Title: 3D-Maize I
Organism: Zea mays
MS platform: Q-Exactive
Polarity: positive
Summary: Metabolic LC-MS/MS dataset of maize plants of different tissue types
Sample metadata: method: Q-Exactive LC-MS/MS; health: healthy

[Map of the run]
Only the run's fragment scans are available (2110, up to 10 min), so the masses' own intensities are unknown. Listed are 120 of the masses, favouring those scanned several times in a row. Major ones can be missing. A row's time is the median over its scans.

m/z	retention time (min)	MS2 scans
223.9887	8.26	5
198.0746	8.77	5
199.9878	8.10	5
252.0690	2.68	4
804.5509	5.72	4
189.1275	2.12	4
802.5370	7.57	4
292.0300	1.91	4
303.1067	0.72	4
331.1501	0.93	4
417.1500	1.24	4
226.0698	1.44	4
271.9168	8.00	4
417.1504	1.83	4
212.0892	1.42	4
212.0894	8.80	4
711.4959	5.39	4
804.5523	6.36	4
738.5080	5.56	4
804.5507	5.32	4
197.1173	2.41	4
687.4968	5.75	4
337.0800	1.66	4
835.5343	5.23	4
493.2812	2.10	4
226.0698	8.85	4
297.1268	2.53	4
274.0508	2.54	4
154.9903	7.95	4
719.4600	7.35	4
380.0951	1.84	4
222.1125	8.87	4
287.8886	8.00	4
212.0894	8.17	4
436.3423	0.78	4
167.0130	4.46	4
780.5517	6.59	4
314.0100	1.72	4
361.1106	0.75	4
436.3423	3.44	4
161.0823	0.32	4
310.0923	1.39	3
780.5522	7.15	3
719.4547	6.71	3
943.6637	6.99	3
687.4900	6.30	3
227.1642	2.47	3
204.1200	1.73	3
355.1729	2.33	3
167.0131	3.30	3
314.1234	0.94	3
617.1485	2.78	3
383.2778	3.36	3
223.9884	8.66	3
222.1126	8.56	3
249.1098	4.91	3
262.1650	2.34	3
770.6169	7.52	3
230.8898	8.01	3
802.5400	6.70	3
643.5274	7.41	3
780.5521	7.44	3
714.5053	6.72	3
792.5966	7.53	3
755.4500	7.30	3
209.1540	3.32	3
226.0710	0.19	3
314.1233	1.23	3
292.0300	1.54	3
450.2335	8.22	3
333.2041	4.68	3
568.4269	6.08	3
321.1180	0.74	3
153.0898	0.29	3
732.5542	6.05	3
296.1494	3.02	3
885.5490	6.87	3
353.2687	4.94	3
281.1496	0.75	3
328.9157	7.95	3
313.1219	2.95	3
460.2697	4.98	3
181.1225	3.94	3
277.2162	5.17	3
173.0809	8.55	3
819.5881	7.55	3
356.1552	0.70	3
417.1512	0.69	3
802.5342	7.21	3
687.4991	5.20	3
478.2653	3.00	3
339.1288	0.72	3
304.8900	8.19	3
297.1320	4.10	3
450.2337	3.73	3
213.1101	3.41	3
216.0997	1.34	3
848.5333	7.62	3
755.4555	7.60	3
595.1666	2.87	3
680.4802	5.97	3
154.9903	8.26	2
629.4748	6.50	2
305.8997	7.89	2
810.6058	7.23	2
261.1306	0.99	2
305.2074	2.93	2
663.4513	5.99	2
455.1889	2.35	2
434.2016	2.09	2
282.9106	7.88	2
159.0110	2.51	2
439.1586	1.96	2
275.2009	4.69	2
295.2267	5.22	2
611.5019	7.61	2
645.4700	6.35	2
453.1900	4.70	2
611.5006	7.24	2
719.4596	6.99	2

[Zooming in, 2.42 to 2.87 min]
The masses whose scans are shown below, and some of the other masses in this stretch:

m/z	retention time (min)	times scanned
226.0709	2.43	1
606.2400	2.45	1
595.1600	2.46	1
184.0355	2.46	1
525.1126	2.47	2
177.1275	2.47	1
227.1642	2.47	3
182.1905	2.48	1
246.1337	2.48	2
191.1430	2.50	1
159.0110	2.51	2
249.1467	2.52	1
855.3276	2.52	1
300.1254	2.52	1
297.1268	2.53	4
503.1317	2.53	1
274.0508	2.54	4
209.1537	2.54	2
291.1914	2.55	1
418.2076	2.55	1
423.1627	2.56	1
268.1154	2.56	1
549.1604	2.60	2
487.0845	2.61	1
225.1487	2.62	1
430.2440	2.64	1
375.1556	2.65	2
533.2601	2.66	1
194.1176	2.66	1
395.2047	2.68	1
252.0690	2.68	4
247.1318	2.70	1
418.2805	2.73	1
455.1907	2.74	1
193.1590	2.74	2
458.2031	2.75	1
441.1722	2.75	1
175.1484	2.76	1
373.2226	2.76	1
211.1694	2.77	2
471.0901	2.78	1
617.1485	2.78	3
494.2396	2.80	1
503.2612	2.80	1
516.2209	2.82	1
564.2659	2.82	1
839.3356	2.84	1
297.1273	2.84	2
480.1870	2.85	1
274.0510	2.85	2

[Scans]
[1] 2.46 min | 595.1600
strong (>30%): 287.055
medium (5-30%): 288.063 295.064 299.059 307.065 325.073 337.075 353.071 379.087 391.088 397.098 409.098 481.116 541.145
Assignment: Tentative formulas, best first: C26H31N2O12S+ 0.53. Assuming C26H31N2O12S+: fragment formulas: 397.098 C18H21O8S+, 325.073 C18H13O6+.

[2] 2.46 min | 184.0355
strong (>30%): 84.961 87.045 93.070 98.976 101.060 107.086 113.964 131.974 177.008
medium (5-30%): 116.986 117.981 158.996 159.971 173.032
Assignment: Ion formula probably C6H6N3O4+. Much of the strong signal is not assigned to this ion.

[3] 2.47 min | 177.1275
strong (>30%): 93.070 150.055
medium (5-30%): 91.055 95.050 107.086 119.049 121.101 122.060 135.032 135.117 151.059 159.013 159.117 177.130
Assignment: Assigned product ions: 135.117 C10H15+, 121.101 C9H13+, 119.049 C8H7O+, 107.086 C8H11+, 95.050 C6H7O+, 93.070 C7H9+. Composition C12H17O+; not identified further.

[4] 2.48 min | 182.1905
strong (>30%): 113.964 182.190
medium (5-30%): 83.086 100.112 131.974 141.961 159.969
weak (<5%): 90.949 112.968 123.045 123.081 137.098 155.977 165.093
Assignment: Fragments: 100.112 C6H14N+, 83.086 C6H11+. Composition C12H24N+; not identified further.

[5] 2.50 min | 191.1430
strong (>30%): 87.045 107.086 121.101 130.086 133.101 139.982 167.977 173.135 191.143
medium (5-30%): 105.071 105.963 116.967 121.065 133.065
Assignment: Composition C13H19O+; not identified further. A better scan would help confirm this. Much of the strong signal is not assigned to this ion.

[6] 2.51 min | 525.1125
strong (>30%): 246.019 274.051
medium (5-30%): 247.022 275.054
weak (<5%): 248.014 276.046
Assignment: Ion formula probably C24H26N2NaO6S2+. (p = 0.66)

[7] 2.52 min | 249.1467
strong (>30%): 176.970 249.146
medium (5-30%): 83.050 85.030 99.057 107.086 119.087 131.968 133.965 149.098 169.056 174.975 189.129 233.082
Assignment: Composition C13H22NaO3+; not identified further. Another ion of the same compound would help confirm this.

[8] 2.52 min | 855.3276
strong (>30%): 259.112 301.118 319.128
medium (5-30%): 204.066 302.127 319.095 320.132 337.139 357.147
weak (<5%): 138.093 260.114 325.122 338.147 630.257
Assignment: Fragment formulas: 319.128 C16H19N2O5+, 301.118 C16H17N2O4+, 259.112 C19H15O+, 204.066 C11H10NO3+. Ion formula probably C41H51N4O16+. (p = 0.77)

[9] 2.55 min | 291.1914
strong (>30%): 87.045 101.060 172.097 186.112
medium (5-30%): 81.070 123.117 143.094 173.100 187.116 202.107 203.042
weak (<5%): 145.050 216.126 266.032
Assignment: Tentative formulas, best first: C13H27N2O5+ 0.50. Small ions: 123.117 C9H15+, 101.060 C5H9O2+, 87.045 C4H7O2+, 81.070 C6H9+.

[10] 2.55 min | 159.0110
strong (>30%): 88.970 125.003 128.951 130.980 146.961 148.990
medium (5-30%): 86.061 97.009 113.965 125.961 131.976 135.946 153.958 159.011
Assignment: Neutral losses: C2H4 to 130.980.

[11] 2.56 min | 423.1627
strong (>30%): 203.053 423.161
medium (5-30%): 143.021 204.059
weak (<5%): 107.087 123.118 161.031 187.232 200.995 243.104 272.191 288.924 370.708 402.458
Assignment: Ion formula probably C19H28NaO9+. Another ion of the same compound would help confirm this. (p = 0.76)

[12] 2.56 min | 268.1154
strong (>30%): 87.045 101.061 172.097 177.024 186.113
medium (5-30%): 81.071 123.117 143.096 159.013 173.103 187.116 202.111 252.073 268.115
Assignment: Likely formula C11H19NO5 ([M+Na]+, ion C11H19NNaO5+). (p = 0.85) Likely class: Carboxylic acids and derivatives. Another ion of the same compound would help confirm this.

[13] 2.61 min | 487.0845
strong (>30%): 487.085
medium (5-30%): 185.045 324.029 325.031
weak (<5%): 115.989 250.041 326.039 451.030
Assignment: Composition C21H20NaO12+; not identified further. A better scan would help confirm this.

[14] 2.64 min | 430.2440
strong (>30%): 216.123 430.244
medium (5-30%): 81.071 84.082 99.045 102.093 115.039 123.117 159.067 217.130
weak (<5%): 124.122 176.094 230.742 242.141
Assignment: Ion formula probably C21H36NO8+. Another ion of the same compound would help confirm this. (p = 0.69)

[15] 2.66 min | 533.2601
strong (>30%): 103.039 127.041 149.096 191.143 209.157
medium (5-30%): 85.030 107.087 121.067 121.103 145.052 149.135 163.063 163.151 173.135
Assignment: Small ions: 103.039 C4H7O3+.

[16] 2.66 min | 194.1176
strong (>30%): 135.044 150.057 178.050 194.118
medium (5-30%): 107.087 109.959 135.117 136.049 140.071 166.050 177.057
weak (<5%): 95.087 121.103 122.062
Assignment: Composition C11H16NO2+; not identified further. A better scan would help confirm this.

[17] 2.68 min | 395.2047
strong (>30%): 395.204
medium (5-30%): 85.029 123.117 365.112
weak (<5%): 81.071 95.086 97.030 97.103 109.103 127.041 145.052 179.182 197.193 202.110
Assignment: Small ions: 123.117 C9H15+, 95.086 C7H11+, 85.029 C4H5O2+.

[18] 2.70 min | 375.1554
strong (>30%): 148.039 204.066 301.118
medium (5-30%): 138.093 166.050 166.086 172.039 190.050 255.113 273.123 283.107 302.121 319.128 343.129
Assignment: Assigned ions: 301.118 C16H17N2O4+, 204.066 C11H10NO3+. Likely formula C19H22N2O6 ([M+H]+, ion C19H23N2O6+). (p = 0.84)

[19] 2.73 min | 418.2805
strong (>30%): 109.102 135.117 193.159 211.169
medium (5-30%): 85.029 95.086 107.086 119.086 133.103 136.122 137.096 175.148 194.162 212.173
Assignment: Peaks explained: 211.169 C13H23O2+, 135.117 C10H15+. Likely formula C21H36O7 ([M+NH4]+, ion C21H40NO7+). (p = 0.89)

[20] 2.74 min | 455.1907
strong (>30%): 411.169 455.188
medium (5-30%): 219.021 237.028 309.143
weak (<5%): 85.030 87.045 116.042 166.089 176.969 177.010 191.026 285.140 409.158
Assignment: Ion formula probably C20H32NaO10+. Another ion of the same compound would help confirm this.

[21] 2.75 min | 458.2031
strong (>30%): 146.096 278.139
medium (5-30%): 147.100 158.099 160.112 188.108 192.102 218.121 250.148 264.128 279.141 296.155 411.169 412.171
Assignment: Small ions: 160.112 C11H14N+, 146.096 C10H12N+.

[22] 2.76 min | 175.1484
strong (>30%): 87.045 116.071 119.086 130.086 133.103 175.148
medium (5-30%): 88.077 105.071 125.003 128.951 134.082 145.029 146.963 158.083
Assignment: Ion formula probably C13H19+. Another ion of the same compound would help confirm this. Much of the strong signal is not assigned to this ion.

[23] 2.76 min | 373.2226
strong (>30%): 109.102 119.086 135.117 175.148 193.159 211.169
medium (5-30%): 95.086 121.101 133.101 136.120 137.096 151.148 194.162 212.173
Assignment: Fragment formulas: 211.169 C13H23O2+, 193.159 C13H21O+, 175.148 C13H19+, 135.117 C10H15+, 119.086 C9H11+, 109.102 C8H13+. Likely formula C19H32O7 ([M+H]+, ion C19H33O7+). (p = 0.98). Likely class: Fatty Acyls.
Possible structures for C19H32O7 [M+H]+ (probability):
  CC1=CC(=O)CC(C)(C)C1CCC(C)OC1OC(CO)C(O)C(O)C1O (0.12)
  none of these (0.88)

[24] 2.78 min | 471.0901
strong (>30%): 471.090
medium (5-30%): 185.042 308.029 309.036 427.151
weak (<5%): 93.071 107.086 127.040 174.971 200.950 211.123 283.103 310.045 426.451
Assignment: Composition C21H20NaO11+; not identified further. A better scan would help confirm this.

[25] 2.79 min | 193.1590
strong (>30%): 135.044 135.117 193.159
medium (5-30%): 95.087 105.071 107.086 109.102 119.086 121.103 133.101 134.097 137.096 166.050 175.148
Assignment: Composition C13H21O+; not identified further.

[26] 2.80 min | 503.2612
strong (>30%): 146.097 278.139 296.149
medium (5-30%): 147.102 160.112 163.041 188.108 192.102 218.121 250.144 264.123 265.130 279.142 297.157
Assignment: Small ions: 160.112 C11H14N+, 146.097 C10H12N+.

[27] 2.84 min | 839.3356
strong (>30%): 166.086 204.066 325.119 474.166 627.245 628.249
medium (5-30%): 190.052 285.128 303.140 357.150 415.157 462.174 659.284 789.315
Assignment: Fragments: 474.166 C26H24N3O6+, 204.066 C11H10NO3+. [M+H]+ of C41H50N4O15; probably Ep-PxB-2, COC(=O)C1C(=O)c2c([nH]c(Cc3[nH]c(C=O)c(C)c3CCOC3OC(CO)C(O)C(O)C3O)c2C)C1c1[nH]c(C=C2NC(=O)C(C(O)CO)=C2C)c(C)c1CCC(=O)O or a near isomer. (p = 0.89). Likely class: Tetrapyrroles and derivatives.
Possible structures for C41H50N4O15 [M+H]+ (probability):
  Ep-PxB-2, COC(=O)C1C(=O)c2c([nH]c(Cc3[nH]c(C=O)c(C)c3CCOC3OC(CO)C(O)C(O)C3O)c2C)C1c1[nH]c(C=C2NC(=O)C(C(O)CO)=C2C)c(C)c1CCC(=O)O (0.47)
  none of these (0.53)

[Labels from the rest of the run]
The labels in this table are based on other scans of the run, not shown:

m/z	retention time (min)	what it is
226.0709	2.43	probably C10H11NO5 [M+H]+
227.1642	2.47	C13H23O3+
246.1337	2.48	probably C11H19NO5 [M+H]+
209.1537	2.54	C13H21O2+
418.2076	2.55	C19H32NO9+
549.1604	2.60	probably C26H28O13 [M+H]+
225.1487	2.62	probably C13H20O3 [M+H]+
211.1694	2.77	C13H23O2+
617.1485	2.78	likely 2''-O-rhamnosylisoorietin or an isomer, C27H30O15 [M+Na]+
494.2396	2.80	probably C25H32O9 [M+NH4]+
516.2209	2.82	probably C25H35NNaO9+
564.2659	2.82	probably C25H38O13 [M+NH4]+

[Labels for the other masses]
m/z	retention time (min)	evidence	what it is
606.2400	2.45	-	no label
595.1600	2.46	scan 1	no label
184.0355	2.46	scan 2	tentatively C6H6N3O4+ (the spectrum may be mixed)
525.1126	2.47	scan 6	tentatively C24H26N2NaO6S2+
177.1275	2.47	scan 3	probably C12H17O+
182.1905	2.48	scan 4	probably C12H24N+
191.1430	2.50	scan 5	probably C13H19O+ (the spectrum may be mixed)
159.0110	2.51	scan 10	no label
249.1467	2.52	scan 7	probably C13H22NaO3+
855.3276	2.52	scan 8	tentatively C41H51N4O16+
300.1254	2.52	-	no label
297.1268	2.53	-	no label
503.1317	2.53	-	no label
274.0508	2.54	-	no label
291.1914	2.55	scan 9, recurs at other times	no label (perhaps background, or a peak's tail)
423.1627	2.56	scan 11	tentatively C19H28NaO9+
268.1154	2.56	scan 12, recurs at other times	probably C11H19NO5 [M+Na]+ (perhaps background, or a peak's tail)
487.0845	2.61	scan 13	probably C21H20NaO12+
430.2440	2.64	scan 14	tentatively C21H36NO8+
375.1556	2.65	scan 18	probably C19H22N2O6 [M+H]+
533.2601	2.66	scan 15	no label
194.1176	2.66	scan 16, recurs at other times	probably C11H16NO2+ (perhaps background, or a peak's tail)
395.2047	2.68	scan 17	no label
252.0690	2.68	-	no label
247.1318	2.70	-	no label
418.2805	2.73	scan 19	probably C21H36O7 [M+NH4]+
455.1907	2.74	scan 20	tentatively C20H32NaO10+
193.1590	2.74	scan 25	probably C13H21O+
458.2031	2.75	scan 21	no label
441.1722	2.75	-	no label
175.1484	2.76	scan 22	tentatively C13H19+ (the spectrum may be mixed)
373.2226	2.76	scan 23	probably C19H32O7 [M+H]+
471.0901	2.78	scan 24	probably C21H20NaO11+
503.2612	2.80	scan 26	no label
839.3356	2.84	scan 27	likely Ep-PxB-2 or an isomer, C41H50N4O15 [M+H]+
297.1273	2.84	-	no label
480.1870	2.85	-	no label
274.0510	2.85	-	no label